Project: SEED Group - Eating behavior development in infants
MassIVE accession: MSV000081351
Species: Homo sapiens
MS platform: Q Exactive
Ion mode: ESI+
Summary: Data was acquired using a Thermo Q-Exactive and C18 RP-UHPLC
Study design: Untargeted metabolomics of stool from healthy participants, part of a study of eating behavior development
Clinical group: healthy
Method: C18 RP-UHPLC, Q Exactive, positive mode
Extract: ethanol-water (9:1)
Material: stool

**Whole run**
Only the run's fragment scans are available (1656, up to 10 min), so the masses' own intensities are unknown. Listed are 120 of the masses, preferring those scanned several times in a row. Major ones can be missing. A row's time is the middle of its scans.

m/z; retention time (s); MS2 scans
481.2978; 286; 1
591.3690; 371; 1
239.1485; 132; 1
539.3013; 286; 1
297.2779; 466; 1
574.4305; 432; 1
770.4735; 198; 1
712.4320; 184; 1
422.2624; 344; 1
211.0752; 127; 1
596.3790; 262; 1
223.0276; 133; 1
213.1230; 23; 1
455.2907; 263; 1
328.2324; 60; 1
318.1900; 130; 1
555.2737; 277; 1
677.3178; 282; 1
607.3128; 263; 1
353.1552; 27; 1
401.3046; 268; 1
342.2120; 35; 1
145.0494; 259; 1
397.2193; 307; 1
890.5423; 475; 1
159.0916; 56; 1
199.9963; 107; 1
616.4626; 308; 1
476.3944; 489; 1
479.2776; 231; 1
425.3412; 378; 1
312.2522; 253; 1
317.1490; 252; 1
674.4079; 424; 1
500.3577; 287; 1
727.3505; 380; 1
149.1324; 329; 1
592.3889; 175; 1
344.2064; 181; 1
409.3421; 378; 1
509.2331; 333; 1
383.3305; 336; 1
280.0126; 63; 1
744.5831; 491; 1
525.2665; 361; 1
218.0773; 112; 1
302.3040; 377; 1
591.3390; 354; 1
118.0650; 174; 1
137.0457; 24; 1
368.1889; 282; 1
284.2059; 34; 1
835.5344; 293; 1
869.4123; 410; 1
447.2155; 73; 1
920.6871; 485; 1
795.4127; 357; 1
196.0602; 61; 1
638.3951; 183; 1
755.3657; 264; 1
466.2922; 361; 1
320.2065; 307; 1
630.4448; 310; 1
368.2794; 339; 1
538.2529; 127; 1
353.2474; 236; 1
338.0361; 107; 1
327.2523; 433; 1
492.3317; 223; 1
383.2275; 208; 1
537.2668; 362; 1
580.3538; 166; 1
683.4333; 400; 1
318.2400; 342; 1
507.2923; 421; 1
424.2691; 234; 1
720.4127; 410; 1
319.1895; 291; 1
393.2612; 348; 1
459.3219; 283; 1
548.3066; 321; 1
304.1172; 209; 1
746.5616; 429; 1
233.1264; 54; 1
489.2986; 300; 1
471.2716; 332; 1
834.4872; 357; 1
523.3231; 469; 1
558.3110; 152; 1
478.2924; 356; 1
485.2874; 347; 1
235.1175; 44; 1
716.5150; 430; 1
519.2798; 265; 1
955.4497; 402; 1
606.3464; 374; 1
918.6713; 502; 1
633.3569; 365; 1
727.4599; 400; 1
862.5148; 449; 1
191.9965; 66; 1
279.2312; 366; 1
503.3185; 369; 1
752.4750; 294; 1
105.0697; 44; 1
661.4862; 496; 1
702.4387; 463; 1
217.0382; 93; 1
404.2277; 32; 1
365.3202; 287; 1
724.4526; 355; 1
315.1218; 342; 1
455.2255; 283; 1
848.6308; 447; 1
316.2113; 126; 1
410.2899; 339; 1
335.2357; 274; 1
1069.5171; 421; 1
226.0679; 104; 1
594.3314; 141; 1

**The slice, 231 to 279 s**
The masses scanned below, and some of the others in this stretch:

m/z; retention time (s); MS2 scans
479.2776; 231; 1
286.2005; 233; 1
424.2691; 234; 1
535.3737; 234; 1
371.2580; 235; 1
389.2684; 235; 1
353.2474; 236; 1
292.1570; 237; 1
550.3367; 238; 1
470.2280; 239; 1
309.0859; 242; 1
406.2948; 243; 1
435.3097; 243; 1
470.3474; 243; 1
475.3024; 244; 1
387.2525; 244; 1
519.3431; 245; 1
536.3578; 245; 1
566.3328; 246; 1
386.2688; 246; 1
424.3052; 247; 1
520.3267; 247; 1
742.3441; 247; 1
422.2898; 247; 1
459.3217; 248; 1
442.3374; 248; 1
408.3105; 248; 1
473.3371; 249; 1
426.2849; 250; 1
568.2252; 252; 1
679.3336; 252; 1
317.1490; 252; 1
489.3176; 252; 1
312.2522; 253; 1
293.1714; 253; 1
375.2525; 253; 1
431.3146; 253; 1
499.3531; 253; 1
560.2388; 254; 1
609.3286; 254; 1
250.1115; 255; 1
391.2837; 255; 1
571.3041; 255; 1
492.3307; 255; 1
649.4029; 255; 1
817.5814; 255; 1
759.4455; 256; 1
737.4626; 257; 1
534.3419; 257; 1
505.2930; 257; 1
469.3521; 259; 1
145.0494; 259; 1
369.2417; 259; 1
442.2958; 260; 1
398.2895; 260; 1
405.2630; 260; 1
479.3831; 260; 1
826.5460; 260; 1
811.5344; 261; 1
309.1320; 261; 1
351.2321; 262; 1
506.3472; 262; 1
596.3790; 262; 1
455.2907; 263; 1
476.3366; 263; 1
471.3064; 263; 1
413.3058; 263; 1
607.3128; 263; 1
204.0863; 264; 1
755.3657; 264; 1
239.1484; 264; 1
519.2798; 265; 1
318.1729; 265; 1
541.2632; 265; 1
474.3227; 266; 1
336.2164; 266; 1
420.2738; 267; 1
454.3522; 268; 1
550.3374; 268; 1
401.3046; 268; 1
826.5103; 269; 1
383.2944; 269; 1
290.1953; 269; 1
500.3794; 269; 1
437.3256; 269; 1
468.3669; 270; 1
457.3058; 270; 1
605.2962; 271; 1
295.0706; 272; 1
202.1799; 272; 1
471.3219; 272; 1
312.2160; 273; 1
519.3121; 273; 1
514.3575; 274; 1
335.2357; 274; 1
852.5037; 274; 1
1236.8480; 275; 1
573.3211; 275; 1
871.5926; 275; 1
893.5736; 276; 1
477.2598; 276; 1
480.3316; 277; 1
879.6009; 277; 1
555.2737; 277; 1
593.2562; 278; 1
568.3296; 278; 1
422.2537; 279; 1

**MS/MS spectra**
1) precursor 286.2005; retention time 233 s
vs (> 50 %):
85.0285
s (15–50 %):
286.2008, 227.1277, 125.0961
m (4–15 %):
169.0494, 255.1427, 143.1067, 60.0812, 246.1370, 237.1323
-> acylcarnitine; CAR 8:1; C15H27NO4; [M+H]+. Double-bond position and branching are not determined.
Assigned peaks: m/z 286.2008 precursor | m/z 227.1277 C12H19O4+ | m/z 143.1067 C8H15O2+ | m/z 125.0961 C8H13O+ | m/z 85.0285 C4H5O2+ | m/z 60.0812 C3H10N+

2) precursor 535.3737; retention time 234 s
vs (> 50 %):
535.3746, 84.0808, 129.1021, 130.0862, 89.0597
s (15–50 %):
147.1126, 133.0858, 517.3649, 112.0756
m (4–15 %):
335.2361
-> Likely formula C30H50N2O6 ([M+H]+, ion C30H51N2O6+). Confidence 0.87. Class: Steroids and steroid derivatives.
Possible structures for C30H50N2O6 [M+H]+ (probability): 12% CC(CCC(=O)NC(CCCCN)C(=O)O)C1CCC2C3C(=O)CC4CC(O)CCC4(C)C3CC(O)C12C (in silico) | 88% something else
Assigned peaks: m/z 535.3746 precursor | m/z 517.3649 C30H49N2O5+ | m/z 147.1126 C6H15N2O2+ | m/z 130.0862 C6H12NO2+ | m/z 129.1021 C6H13N2O+ | m/z 112.0756 C6H10NO+ | m/z 84.0808 C5H10N+

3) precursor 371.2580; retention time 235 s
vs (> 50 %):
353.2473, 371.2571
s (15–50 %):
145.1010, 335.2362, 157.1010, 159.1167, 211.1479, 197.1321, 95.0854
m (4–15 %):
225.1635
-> Ion formula C24H35O3+; adduct and structure open. Confidence 1.00. Class: Steroids and steroid derivatives.
Assigned peaks: m/z 371.2571 precursor | m/z 353.2473 C24H33O2+ | m/z 335.2362 C24H31O+ | m/z 225.1635 C17H21+ | m/z 211.1479 C16H19+ | m/z 197.1321 C15H17+ | m/z 159.1167 C12H15+ | m/z 157.1010 C12H13+ | m/z 145.1010 C11H13+ | m/z 95.0854 C7H11+

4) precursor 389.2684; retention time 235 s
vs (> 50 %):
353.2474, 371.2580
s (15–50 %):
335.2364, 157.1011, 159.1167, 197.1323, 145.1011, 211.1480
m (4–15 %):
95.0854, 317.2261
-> [M+H-2H2O]+, C24H40O6, CC(CCC(=O)O)C1CCC2C3C(O)C(O)C4CC(O)CCC4(C)C3CC(O)C12C, 3alpha,6beta,7beta,12alpha-Tetrahydroxy-5beta-cholan-24-oic Acid [level 2] Alternative with the same formula: 1beta-Hydroxycholic acid (CC(CCC(=O)O)C1CCC2C3C(O)CC4CC(O)CC(O)C4(C)C3CC(O)C12C). Compound class: Steroids and steroid derivatives.
Assigned peaks: m/z 371.2580 C24H35O3+ | m/z 353.2474 C24H33O2+ | m/z 335.2364 C24H31O+ | m/z 317.2261 C24H29+ | m/z 211.1480 C16H19+ | m/z 197.1323 C15H17+ | m/z 159.1167 C12H15+ | m/z 157.1011 C12H13+ | m/z 145.1011 C11H13+ | m/z 95.0854 C7H11+

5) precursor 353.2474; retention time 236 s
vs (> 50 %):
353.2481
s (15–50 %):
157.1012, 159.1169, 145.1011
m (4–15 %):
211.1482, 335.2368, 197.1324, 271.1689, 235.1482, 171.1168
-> Ion formula C24H33O2+; adduct and structure open. Confidence 1.00. Class: Steroids and steroid derivatives. May be an in-source fragment.
Assigned peaks: m/z 353.2481 precursor | m/z 335.2368 C24H31O+ | m/z 271.1689 C18H23O2+ | m/z 235.1482 C18H19+ | m/z 211.1482 C16H19+ | m/z 197.1324 C15H17+ | m/z 171.1168 C13H15+ | m/z 159.1169 C12H15+ | m/z 157.1012 C12H13+ | m/z 145.1011 C11H13+

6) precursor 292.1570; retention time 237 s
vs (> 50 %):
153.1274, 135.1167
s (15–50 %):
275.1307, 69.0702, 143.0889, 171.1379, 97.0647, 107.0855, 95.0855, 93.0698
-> Ion formula C13H26NO4S+; adduct and structure open. Confidence 0.99. Class: Carboxylic acids and derivatives.
Assigned peaks: m/z 275.1307 C13H23O4S+ | m/z 171.1379 C10H19O2+ | m/z 153.1274 C10H17O+ | m/z 143.0889 C8H15S+ | m/z 135.1167 C10H15+ | m/z 107.0855 C8H11+ | m/z 97.0647 C6H9O+ | m/z 95.0855 C7H11+ | m/z 93.0698 C7H9+ | m/z 69.0702 C5H9+

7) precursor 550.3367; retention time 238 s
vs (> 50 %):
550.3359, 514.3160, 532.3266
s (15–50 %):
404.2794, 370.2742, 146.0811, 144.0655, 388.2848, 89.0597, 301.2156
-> Ion formula C30H48NO8+; adduct and structure open. Confidence 0.92.
Assigned peaks: m/z 550.3359 precursor | m/z 532.3266 C30H46NO7+ | m/z 514.3160 C30H44NO6+ | m/z 404.2794 C24H38NO4+ | m/z 388.2848 C24H38NO3+ | m/z 370.2742 C24H36NO2+ | m/z 301.2156 C20H29O2+ | m/z 146.0811 C6H12NO3+ | m/z 144.0655 C6H10NO3+

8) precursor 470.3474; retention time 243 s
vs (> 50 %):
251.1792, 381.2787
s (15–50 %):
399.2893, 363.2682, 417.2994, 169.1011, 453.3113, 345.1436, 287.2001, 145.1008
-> Likely formula C26H44O6 ([M+NH4]+, ion C26H48NO6+). Confidence 0.94. Class: Steroids and steroid derivatives.
Possible structures for C26H44O6 [M+NH4]+ (probability): 9% CCC1C(O)C2C(CC(O)C3(C)C2CC(O)C3C(C)CCC(=O)O)C2(C)CCC(O)CC12 | 3% CC(C=CC(C)C1CC(O)C2C1(C)CCC1C3(C)CCC(O)C(O)C3C(O)CC12O)CO | 88% something else
Assigned peaks: m/z 417.2994 C26H41O4+ | m/z 399.2893 C26H39O3+ | m/z 381.2787 C26H37O2+ | m/z 251.1792 C19H23+ | m/z 169.1011 C13H13+ | m/z 145.1008 C11H13+

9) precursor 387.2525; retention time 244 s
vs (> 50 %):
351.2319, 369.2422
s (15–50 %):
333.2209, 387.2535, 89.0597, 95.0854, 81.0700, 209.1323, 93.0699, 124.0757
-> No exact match. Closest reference: 3alpha,6beta,7beta,12alpha-Tetrahydroxy-5beta-cholan-24-oic Acid, CC(CCC(=O)O)C1CCC2C3C(O)C(O)C4CC(O)CCC4(C)C3CC(O)C12C ([M+H-2H2O]+ 389.2686), shifted by -2.0157 (-H2). Ion formula C24H35O4+. The link is tentative.
Assigned peaks: m/z 387.2535 precursor | m/z 369.2422 C24H33O3+ | m/z 351.2319 C24H31O2+ | m/z 333.2209 C24H29O+ | m/z 209.1323 C16H17+ | m/z 95.0854 C7H11+ | m/z 93.0699 C7H9+

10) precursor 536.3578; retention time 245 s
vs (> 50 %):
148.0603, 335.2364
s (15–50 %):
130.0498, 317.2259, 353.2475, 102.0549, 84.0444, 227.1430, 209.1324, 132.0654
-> Ion formula probably C30H50NO7+. Confidence 0.57.
Assigned peaks: m/z 227.1430 C16H19O+ | m/z 209.1324 C16H17+ | m/z 148.0603 C5H10NO4+ | m/z 132.0654 C5H10NO3+ | m/z 130.0498 C5H8NO3+ | m/z 102.0549 C4H8NO2+ | m/z 84.0444 C4H6NO+

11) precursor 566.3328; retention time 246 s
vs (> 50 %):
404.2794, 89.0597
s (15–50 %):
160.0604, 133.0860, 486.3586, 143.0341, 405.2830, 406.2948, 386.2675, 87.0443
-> Ion formula probably C30H48NO9+. Confidence 0.70.
Assigned peaks: m/z 406.2948 C24H40NO4+ | m/z 404.2794 C24H38NO4+ | m/z 386.2675 C24H36NO3+ | m/z 160.0604 C6H10NO4+ | m/z 143.0341 C6H7O4+ | m/z 89.0597 C4H9O2+ | m/z 87.0443 C4H7O2+

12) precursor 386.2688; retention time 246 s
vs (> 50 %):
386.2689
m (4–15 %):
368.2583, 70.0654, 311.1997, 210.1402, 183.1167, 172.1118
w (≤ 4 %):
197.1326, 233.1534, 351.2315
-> Ion formula probably C24H36NO3+. Confidence 0.90.
Assigned peaks: m/z 386.2689 precursor | m/z 368.2583 C24H34NO2+ | m/z 351.2315 C24H31O2+ | m/z 311.1997 C21H27O2+ | m/z 233.1534 C15H21O2+ | m/z 210.1402 C16H18+• | m/z 197.1326 C15H17+ | m/z 183.1167 C14H15+ | m/z 172.1118 C12H14N+ | m/z 70.0654 C4H8N+

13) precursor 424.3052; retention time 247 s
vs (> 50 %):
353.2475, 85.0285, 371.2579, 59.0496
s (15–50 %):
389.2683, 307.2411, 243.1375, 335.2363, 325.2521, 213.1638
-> Lipid: CAR 17:3;O (C24H41NO5, [M+H]+).
Assigned peaks: m/z 389.2683 C24H37O4+ | m/z 371.2579 C24H35O3+ | m/z 353.2475 C24H33O2+ | m/z 335.2363 C24H31O+ | m/z 325.2521 C23H33O+ | m/z 307.2411 C23H31+ | m/z 213.1638 C16H21+ | m/z 85.0285 C4H5O2+ | m/z 59.0496 C3H7O+

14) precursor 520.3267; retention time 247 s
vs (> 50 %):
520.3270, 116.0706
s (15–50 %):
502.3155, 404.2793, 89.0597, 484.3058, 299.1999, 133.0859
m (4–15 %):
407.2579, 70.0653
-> Ion formula C29H46NO7+; adduct and structure open. Confidence 1.00.
Assigned peaks: m/z 520.3270 precursor | m/z 502.3155 C29H44NO6+ | m/z 484.3058 C29H42NO5+ | m/z 407.2579 C27H35O3+ | m/z 404.2793 C24H38NO4+ | m/z 299.1999 C20H27O2+ | m/z 116.0706 C5H10NO2+ | m/z 70.0653 C4H8N+

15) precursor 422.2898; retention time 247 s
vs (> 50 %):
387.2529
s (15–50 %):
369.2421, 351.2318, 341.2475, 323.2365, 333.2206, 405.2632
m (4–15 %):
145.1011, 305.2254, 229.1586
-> Tentatively 3a-7,12-diketo-cholanic-acid, CC(CCC(=O)O)C1CCC2C3C(=O)CC4CC(O)CCC4(C)C3CC(=O)C12C or a related isomer (C24H36O5, [M+NH4]+). Confidence 0.64. Class: Steroids and steroid derivatives.
Possible structures for C24H36O5 [M+NH4]+ (probability): 33% 3a-7,12-diketo-cholanic-acid, CC(CCC(=O)O)C1CCC2C3C(=O)CC4CC(O)CCC4(C)C3CC(=O)C12C | 5% 3alpha-Hydroxy-1,7-dioxo-5beta-cholan-24-oic Acid, CC(CCC(=O)O)C1CCC2C3C(=O)CC4CC(O)CC(=O)C4(C)C3CCC12C | 3% CC(CCC(=O)O)C1CCC2C3CC(=O)C4CC(=O)CCC4(C)C3CC(O)C12C | 59% something else
Assigned peaks: m/z 405.2632 C24H37O5+ | m/z 387.2529 C24H35O4+ | m/z 369.2421 C24H33O3+ | m/z 351.2318 C24H31O2+ | m/z 341.2475 C23H33O2+ | m/z 333.2206 C24H29O+ | m/z 323.2365 C23H31O+ | m/z 305.2254 C23H29+ | m/z 229.1586 C16H21O+ | m/z 145.1011 C11H13+

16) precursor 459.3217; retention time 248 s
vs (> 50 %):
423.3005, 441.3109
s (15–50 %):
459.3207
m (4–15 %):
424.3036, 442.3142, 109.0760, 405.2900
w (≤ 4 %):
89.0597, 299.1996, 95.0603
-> Ion formula C27H43N2O4+; adduct and structure open. Confidence 0.97.
Assigned peaks: m/z 459.3207 precursor | m/z 441.3109 C27H41N2O3+ | m/z 423.3005 C27H39N2O2+ | m/z 405.2900 C27H37N2O+ | m/z 109.0760 C6H9N2+

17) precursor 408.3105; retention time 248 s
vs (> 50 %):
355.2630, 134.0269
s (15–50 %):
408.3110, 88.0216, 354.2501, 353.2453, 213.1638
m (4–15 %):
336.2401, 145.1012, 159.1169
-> Ion formula C24H42NO4+; adduct and structure open. Confidence 1.00. Class: Steroids and steroid derivatives.
Assigned peaks: m/z 408.3110 precursor | m/z 355.2630 C24H35O2+ | m/z 213.1638 C16H21+ | m/z 159.1169 C12H15+ | m/z 145.1012 C11H13+

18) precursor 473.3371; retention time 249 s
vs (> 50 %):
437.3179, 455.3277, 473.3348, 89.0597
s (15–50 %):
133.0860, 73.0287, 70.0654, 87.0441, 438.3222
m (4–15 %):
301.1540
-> Ion formula probably C28H45N2O4+. Confidence 0.75.
Assigned peaks: m/z 473.3348 precursor | m/z 455.3277 C28H43N2O3+ | m/z 437.3179 C28H41N2O2+ | m/z 301.1540 C17H21N2O3+ | m/z 87.0441 C4H7O2+ | m/z 73.0287 C3H5O2+ | m/z 70.0654 C4H8N+

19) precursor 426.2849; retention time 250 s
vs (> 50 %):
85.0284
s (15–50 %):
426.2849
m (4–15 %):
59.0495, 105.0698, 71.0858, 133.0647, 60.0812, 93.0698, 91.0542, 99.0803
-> Lipid: CAR 16:3;O2 (C23H39NO6, [M+H]+). The places of the oxygens and of any double bond are not determined.
Assigned peaks: m/z 426.2849 precursor | m/z 133.0647 C9H9O+ | m/z 105.0698 C8H9+ | m/z 99.0803 C6H11O+ | m/z 93.0698 C7H9+ | m/z 91.0542 C7H7+ | m/z 85.0284 C4H5O2+ | m/z 71.0858 C5H11+ | m/z 60.0812 C3H10N+ | m/z 59.0495 C3H7O+

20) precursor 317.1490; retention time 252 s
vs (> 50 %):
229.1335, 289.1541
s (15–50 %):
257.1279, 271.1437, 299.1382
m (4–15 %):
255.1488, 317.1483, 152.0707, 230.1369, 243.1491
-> Likely formula C17H20N2O4 ([M+H]+, ion C17H21N2O4+). Confidence 0.85. Class: Tetrapyrroles and derivatives.
Possible structures for C17H20N2O4 [M+H]+ (probability): 11% CCC1=C(C)C(=O)NC1=Cc1[nH]c(C=O)c(CCC(=O)O)c1C (in silico) | 5% CCC1=C(C)C(=Cc2[nH]c(C=O)c(CCC(=O)O)c2C)NC1=O (in silico) | 84% something else
Assigned peaks: m/z 317.1483 precursor | m/z 299.1382 C17H19N2O3+ | m/z 289.1541 C16H21N2O3+ | m/z 271.1437 C16H19N2O2+ | m/z 257.1279 C15H17N2O2+ | m/z 255.1488 C16H19N2O+ | m/z 243.1491 C15H19N2O+ | m/z 229.1335 C14H17N2O+ | m/z 152.0707 C8H10NO2+

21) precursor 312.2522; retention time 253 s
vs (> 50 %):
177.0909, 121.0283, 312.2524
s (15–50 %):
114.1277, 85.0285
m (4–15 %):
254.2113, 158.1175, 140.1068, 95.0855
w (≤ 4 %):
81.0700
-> Fragments with one fitting formula: 158.1175 C8H16NO2+, 140.1068 C8H14NO+, 114.1277 C7H16N+, 95.0855 C7H11+, 85.0285 C4H5O2+.

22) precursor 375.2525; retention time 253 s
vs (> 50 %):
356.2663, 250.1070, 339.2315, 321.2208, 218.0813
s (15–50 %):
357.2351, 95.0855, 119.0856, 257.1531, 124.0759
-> Ion formula C23H35O4+; adduct and structure open. Confidence 0.91.
Assigned peaks: m/z 339.2315 C23H31O2+ | m/z 321.2208 C23H29O+ | m/z 257.1531 C17H21O2+ | m/z 119.0856 C9H11+ | m/z 95.0855 C7H11+

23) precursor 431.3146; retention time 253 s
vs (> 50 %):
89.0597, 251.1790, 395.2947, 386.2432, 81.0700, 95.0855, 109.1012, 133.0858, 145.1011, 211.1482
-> Ion formula C27H43O4+; adduct and structure open. Confidence 1.00. Class: Steroids and steroid derivatives.
Assigned peaks: m/z 395.2947 C27H39O2+ | m/z 211.1482 C16H19+ | m/z 145.1011 C11H13+ | m/z 109.1012 C8H13+ | m/z 95.0855 C7H11+ | m/z 81.0700 C6H9+

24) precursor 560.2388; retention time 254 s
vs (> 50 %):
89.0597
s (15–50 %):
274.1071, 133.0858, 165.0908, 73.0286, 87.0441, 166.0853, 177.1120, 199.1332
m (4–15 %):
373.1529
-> Fragments with one fitting formula: 89.0597 C4H9O2+, 87.0441 C4H7O2+, 73.0286 C3H5O2+. Tentative formulas, best first: C31H34N3O7+ 0.16.

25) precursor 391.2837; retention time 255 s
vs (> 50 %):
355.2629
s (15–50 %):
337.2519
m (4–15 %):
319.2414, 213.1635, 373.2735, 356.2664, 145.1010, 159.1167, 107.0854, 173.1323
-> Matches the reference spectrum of cholic acid. Formula C24H40O5, ion [M+H-H2O]+, structure CC(CCC(=O)O)C1CCC2C3C(O)CC4CC(O)CCC4(C)C3CC(O)C12C. Ambiguous: 3a,4b,7a-trihydroxy-5b-cholanoic acid (CC(CCC(=O)O)C1CCC2C3C(O)CC4C(O)C(O)CCC4(C)C3CCC12C) fits too. Compound class: Lipids and lipid-like molecules / Steroids and steroid derivatives.
Assigned peaks: m/z 373.2735 C24H37O3+ | m/z 355.2629 C24H35O2+ | m/z 337.2519 C24H33O+ | m/z 319.2414 C24H31+ | m/z 213.1635 C16H21+ | m/z 173.1323 C13H17+ | m/z 159.1167 C12H15+ | m/z 145.1010 C11H13+ | m/z 107.0854 C8H11+

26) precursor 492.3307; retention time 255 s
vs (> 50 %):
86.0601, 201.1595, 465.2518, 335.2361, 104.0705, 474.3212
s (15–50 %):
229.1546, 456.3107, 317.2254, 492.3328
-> Ion formula C28H46NO6+; adduct and structure open. Confidence 0.99. Class: Steroids and steroid derivatives.
Assigned peaks: m/z 492.3328 precursor | m/z 474.3212 C28H44NO5+ | m/z 456.3107 C28H42NO4+ | m/z 104.0705 C4H10NO2+ | m/z 86.0601 C4H8NO+

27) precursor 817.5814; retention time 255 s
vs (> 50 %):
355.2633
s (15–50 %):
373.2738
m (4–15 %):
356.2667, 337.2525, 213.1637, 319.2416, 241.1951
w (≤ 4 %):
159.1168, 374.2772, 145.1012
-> Comes out with scan 25, and the two masses fit one molecule, C24H40O5, as [M+H-H2O]+ there and [2M+H]+ here. That would make the ion C48H81O10+.
Assigned peaks: m/z 373.2738 C24H37O3+ | m/z 355.2633 C24H35O2+ | m/z 337.2525 C24H33O+ | m/z 319.2416 C24H31+ | m/z 241.1951 C18H25+ | m/z 213.1637 C16H21+

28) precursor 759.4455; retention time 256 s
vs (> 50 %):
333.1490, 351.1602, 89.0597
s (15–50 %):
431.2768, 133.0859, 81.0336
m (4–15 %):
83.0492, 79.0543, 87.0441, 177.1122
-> Fragments with one fitting formula: 89.0597 C4H9O2+, 87.0441 C4H7O2+, 83.0492 C5H7O+, 81.0336 C5H5O+, 79.0543 C6H7+.

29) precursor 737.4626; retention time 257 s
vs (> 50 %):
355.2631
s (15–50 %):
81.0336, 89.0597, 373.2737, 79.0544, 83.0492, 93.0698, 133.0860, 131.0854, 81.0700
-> Tentative formulas, best first: C44H65O9+ 0.54. Top candidate: [M+H]+ of C44H64O9. Under C44H65O9+: fragments: 373.2737 C24H37O3+, 355.2631 C24H35O2+, 131.0854 C10H11+, 93.0698 C7H9+, 83.0492 C5H7O+, 81.0700 C6H9+, 81.0336 C5H5O+, 79.0544 C6H7+.

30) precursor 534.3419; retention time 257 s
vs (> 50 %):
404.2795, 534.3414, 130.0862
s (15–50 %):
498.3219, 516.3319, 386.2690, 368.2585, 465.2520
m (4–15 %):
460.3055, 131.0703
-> Ion formula C30H48NO7+; adduct and structure open. Confidence 0.95.
Assigned peaks: m/z 534.3414 precursor | m/z 516.3319 C30H46NO6+ | m/z 498.3219 C30H44NO5+ | m/z 460.3055 C27H42NO5+ | m/z 404.2795 C24H38NO4+ | m/z 386.2690 C24H36NO3+ | m/z 368.2585 C24H34NO2+ | m/z 131.0703 C6H11O3+ | m/z 130.0862 C6H12NO2+

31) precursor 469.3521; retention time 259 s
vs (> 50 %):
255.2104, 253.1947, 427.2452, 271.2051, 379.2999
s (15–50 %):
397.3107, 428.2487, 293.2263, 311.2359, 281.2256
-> Likely formula C27H48O6 ([M+H]+, ion C27H49O6+). Confidence 0.91. Class: Steroids and steroid derivatives.
Assigned peaks: m/z 397.3107 C27H41O2+ | m/z 379.2999 C27H39O+ | m/z 255.2104 C19H27+ | m/z 253.1947 C19H25+

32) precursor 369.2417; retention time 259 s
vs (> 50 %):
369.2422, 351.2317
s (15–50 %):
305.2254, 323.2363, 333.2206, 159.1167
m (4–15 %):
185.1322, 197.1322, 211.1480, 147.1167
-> Ion formula C24H33O3+; adduct and structure open. Confidence 1.00. Class: Steroids and steroid derivatives. May be an in-source fragment.
Assigned peaks: m/z 369.2422 precursor | m/z 351.2317 C24H31O2+ | m/z 333.2206 C24H29O+ | m/z 323.2363 C23H31O+ | m/z 305.2254 C23H29+ | m/z 211.1480 C16H19+ | m/z 197.1322 C15H17+ | m/z 185.1322 C14H17+ | m/z 159.1167 C12H15+ | m/z 147.1167 C11H15+

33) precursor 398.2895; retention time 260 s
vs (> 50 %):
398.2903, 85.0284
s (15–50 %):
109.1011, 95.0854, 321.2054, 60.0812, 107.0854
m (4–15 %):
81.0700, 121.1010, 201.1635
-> Lipid: CAR 15:2;O (C22H39NO5, [M+H]+).
Assigned peaks: m/z 398.2903 precursor | m/z 321.2054 C19H29O4+ | m/z 201.1635 C15H21+ | m/z 121.1010 C9H13+ | m/z 109.1011 C8H13+ | m/z 107.0854 C8H11+ | m/z 95.0854 C7H11+ | m/z 85.0284 C4H5O2+ | m/z 81.0700 C6H9+ | m/z 60.0812 C3H10N+

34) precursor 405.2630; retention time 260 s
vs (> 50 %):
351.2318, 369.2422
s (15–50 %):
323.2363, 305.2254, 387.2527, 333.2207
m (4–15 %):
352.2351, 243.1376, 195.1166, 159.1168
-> [M+H]+ of 3a-7,12-diketo-cholanic-acid (C24H36O5); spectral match. OC1CCC2(C)C(CC(=O)C3C2CC(=O)C2(C)C(C(C)CCC(=O)O)CCC32)C1. Belongs to Steroids and steroid derivatives.
Assigned peaks: m/z 387.2527 C24H35O4+ | m/z 369.2422 C24H33O3+ | m/z 351.2318 C24H31O2+ | m/z 323.2363 C23H31O+ | m/z 305.2254 C23H29+ | m/z 243.1376 C16H19O2+ | m/z 195.1166 C15H15+ | m/z 159.1168 C12H15+

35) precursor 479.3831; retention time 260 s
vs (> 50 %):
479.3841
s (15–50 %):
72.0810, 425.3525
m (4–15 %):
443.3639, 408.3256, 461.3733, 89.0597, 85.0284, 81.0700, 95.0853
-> [M+H]+ of C28H50N2O4. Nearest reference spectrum Putrescine-CA, CC(CCC(=O)NCCCCN)C1CCC2C3C(O)CC4CC(O)CCC4(C)C3CC(O)C12C; the fit is partial, so an isomer is as likely.
Assigned peaks: m/z 479.3841 precursor | m/z 461.3733 C28H49N2O3+ | m/z 443.3639 C28H47N2O2+ | m/z 425.3525 C28H45N2O+ | m/z 408.3256 C28H42NO+ | m/z 95.0853 C7H11+ | m/z 72.0810 C4H10N+

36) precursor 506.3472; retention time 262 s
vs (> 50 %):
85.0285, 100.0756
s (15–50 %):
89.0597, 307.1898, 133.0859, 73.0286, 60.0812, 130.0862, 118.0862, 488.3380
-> Ion formula C29H48NO6+; adduct and structure open. Confidence 0.92. Class: Steroids and steroid derivatives. This scan alone may not settle the call.
Assigned peaks: m/z 488.3380 C29H46NO5+ | m/z 307.1898 C18H27O4+ | m/z 130.0862 C6H12NO2+ | m/z 118.0862 C5H12NO2+ | m/z 100.0756 C5H10NO+ | m/z 85.0285 C4H5O2+ | m/z 73.0286 C3H5O2+ | m/z 60.0812 C3H10N+

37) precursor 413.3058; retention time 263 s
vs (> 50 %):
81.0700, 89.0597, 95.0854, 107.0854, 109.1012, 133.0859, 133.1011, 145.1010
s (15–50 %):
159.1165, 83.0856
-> Fragments with one fitting formula: 159.1165 C12H15+, 145.1010 C11H13+, 109.1012 C8H13+, 107.0854 C8H11+, 95.0854 C7H11+, 89.0597 C4H9O2+, 83.0856 C6H11+, 81.0700 C6H9+. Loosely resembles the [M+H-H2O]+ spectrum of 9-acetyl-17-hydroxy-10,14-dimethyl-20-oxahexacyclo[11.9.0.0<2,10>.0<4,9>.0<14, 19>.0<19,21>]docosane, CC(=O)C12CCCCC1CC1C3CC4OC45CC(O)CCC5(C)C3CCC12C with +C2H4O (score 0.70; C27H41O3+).

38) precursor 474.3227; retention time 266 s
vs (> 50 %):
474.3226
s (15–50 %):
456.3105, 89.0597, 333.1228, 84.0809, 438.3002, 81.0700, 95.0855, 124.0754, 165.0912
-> Fragments with one fitting formula: 124.0754 C7H10NO+, 95.0855 C7H11+, 89.0597 C4H9O2+, 84.0809 C5H10N+, 81.0700 C6H9+.

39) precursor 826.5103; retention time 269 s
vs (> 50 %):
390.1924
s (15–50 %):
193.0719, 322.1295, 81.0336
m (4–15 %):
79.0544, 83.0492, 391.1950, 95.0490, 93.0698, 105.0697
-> Fragments with one fitting formula: 105.0697 C8H9+, 95.0490 C6H7O+, 93.0698 C7H9+, 83.0492 C5H7O+, 81.0336 C5H5O+, 79.0544 C6H7+.

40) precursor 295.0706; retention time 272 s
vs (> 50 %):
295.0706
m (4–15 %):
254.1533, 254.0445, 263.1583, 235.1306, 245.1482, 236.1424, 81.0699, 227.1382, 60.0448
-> Fragments with one fitting formula: 81.0699 C6H9+, 60.0448 C2H6NO+.

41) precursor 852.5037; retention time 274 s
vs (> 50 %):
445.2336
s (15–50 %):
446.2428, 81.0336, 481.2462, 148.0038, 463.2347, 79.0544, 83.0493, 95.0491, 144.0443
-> Fragments with one fitting formula: 95.0491 C6H7O+, 83.0493 C5H7O+, 81.0336 C5H5O+, 79.0544 C6H7+.

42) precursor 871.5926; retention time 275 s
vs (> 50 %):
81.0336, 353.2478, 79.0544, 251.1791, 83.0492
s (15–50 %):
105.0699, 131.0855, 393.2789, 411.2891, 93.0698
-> Fragments with one fitting formula: 131.0855 C10H11+, 105.0699 C8H9+, 93.0698 C7H9+, 83.0492 C5H7O+, 81.0336 C5H5O+, 79.0544 C6H7+.

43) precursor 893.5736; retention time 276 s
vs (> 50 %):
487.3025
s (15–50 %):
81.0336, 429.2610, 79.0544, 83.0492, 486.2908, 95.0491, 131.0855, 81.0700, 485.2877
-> Fragments with one fitting formula: 131.0855 C10H11+, 95.0491 C6H7O+, 83.0492 C5H7O+, 81.0700 C6H9+, 81.0336 C5H5O+, 79.0544 C6H7+.

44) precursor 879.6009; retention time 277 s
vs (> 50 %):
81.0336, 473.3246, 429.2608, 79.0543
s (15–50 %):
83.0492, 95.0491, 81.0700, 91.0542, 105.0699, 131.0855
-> Fragments with one fitting formula: 131.0855 C10H11+, 105.0699 C8H9+, 95.0491 C6H7O+, 91.0542 C7H7+, 83.0492 C5H7O+, 81.0700 C6H9+, 81.0336 C5H5O+, 79.0543 C6H7+.

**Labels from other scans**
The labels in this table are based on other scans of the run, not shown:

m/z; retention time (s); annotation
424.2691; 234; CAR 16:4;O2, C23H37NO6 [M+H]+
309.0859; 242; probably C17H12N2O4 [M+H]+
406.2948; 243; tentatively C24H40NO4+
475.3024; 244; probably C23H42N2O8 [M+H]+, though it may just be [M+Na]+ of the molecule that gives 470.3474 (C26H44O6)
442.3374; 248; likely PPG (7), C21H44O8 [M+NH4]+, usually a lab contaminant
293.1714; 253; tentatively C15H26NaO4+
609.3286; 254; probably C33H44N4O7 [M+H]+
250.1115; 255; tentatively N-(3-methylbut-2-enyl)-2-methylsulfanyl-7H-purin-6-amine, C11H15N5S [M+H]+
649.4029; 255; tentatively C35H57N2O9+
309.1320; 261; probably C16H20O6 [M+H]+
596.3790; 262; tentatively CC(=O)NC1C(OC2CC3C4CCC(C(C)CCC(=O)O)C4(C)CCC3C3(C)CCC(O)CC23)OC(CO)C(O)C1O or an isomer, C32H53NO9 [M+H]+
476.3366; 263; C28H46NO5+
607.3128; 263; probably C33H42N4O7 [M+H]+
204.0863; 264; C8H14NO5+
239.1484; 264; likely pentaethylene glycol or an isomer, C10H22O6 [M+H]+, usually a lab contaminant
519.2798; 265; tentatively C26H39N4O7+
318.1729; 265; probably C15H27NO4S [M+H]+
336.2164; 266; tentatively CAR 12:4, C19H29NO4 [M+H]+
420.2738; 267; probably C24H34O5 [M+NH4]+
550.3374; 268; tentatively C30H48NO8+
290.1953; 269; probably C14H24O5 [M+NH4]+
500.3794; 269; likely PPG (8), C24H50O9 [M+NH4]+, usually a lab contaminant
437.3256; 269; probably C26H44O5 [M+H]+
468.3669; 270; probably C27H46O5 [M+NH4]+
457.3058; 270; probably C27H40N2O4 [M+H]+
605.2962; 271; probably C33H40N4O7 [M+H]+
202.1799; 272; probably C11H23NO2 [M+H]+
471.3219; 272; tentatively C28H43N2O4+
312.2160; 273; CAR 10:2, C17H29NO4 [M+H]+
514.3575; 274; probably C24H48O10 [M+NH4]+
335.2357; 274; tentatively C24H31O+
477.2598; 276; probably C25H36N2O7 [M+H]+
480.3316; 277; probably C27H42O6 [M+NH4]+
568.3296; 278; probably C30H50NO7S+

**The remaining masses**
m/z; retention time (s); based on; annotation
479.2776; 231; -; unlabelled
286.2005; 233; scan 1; CAR 8:1, C15H27NO4 [M+H]+
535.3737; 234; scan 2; probably C30H50N2O6 [M+H]+
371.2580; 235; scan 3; C24H35O3+
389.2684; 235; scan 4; putatively 3alpha,6beta,7beta,12alpha-Tetrahydroxy-5beta-cholan-24-oic Acid or an isomer, C24H40O6 [M+H-2H2O]+
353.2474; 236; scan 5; C24H33O2+
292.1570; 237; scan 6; C13H26NO4S+
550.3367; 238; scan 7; C30H48NO8+
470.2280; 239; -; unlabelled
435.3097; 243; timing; probably [M+H-H2O]+ of the molecule that gives 470.3474 (C26H44O6)
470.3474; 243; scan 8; probably C26H44O6 [M+NH4]+
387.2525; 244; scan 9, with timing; probably [M+H-H2O]+ of the molecule that gives 422.2898 (tentatively 3a-7,12-diketo-cholanic-acid or an isomer)
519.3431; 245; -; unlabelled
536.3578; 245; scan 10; tentatively C30H50NO7+
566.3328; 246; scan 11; tentatively C30H48NO9+
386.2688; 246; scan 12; tentatively C24H36NO3+
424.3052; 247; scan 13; CAR 17:3;O, C24H41NO5 [M+H]+
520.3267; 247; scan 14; C29H46NO7+
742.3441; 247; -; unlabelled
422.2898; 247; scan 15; tentatively 3a-7,12-diketo-cholanic-acid or an isomer, C24H36O5 [M+NH4]+
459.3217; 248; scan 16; C27H43N2O4+
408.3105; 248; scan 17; C24H42NO4+
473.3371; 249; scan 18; tentatively C28H45N2O4+
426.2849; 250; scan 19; CAR 16:3;O2, C23H39NO6 [M+H]+
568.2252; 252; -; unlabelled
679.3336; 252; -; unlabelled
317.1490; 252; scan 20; probably C17H20N2O4 [M+H]+
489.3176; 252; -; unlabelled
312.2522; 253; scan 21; unlabelled
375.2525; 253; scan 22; C23H35O4+
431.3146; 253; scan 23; C27H43O4+
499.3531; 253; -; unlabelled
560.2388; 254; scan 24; unlabelled
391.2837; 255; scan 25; putatively cholic acid or an isomer, C24H40O5 [M+H-H2O]+
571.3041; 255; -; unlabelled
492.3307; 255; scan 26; C28H46NO6+
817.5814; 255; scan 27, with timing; probably [2M+H]+ of the molecule that gives 391.2837 (putatively cholic acid or an isomer)
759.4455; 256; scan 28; unlabelled
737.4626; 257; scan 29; unlabelled
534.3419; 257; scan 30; C30H48NO7+
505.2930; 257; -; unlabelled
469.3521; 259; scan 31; probably C27H48O6 [M+H]+
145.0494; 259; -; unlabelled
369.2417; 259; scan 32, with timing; probably [M+H-2H2O]+ of the molecule that gives 405.2630 (putatively 3a-7,12-diketo-cholanic-acid)
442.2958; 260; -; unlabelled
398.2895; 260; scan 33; CAR 15:2;O, C22H39NO5 [M+H]+
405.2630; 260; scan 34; putatively 3a-7,12-diketo-cholanic-acid, C24H36O5 [M+H]+
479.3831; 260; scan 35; tentatively Putrescine-CA or an isomer, C28H50N2O4 [M+H]+
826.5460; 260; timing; probably [2M+NH4]+ of the molecule that gives 405.2630 (putatively 3a-7,12-diketo-cholanic-acid)
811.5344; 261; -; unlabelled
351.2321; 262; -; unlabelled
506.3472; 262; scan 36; probably C29H48NO6+
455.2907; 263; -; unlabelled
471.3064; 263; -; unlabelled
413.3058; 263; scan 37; unlabelled
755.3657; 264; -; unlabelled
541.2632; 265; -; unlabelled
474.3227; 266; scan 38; unlabelled
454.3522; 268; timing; probably [M+NH4]+ of the molecule that gives 437.3256 (C26H44O5)
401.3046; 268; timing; probably [M+H-2H2O]+ of the molecule that gives 437.3256 (C26H44O5)
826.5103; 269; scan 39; unlabelled
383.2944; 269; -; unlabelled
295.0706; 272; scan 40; unlabelled
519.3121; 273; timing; probably [M+Na]+ of the molecule that gives 514.3575 (C24H48O10)
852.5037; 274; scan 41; unlabelled
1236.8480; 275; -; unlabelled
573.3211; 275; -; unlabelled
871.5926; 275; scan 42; unlabelled
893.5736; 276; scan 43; unlabelled
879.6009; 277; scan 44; unlabelled
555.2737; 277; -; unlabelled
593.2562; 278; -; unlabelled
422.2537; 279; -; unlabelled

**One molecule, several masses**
- At 243 s, 2 masses probably come from one molecule, C26H44O6: 470.3474 [M+NH4]+ and 435.3097 [M+H-H2O]+.
- At 247 s, 2 masses probably come from one molecule, tentatively 3a-7,12-diketo-cholanic-acid or an isomer (C24H36O5): 422.2898 [M+NH4]+ and 387.2525 [M+H-H2O]+.
- At 255 s, 2 masses probably come from one molecule, putatively cholic acid or an isomer (C24H40O5): 391.2837 [M+H-H2O]+ and 817.5814 [2M+H]+.
- At 260 s, 3 masses probably come from one molecule, putatively 3a-7,12-diketo-cholanic-acid (C24H36O5): 405.2630 [M+H]+, 369.2417 [M+H-2H2O]+ and 826.5460 [2M+NH4]+.
- At 269 s, 3 masses probably come from one molecule, C26H44O5: 437.3256 [M+H]+, 454.3522 [M+NH4]+ and 401.3046 [M+H-2H2O]+.
- At 274 s, 2 masses probably come from one molecule, C24H48O10: 514.3575 [M+NH4]+ and 519.3121 [M+Na]+.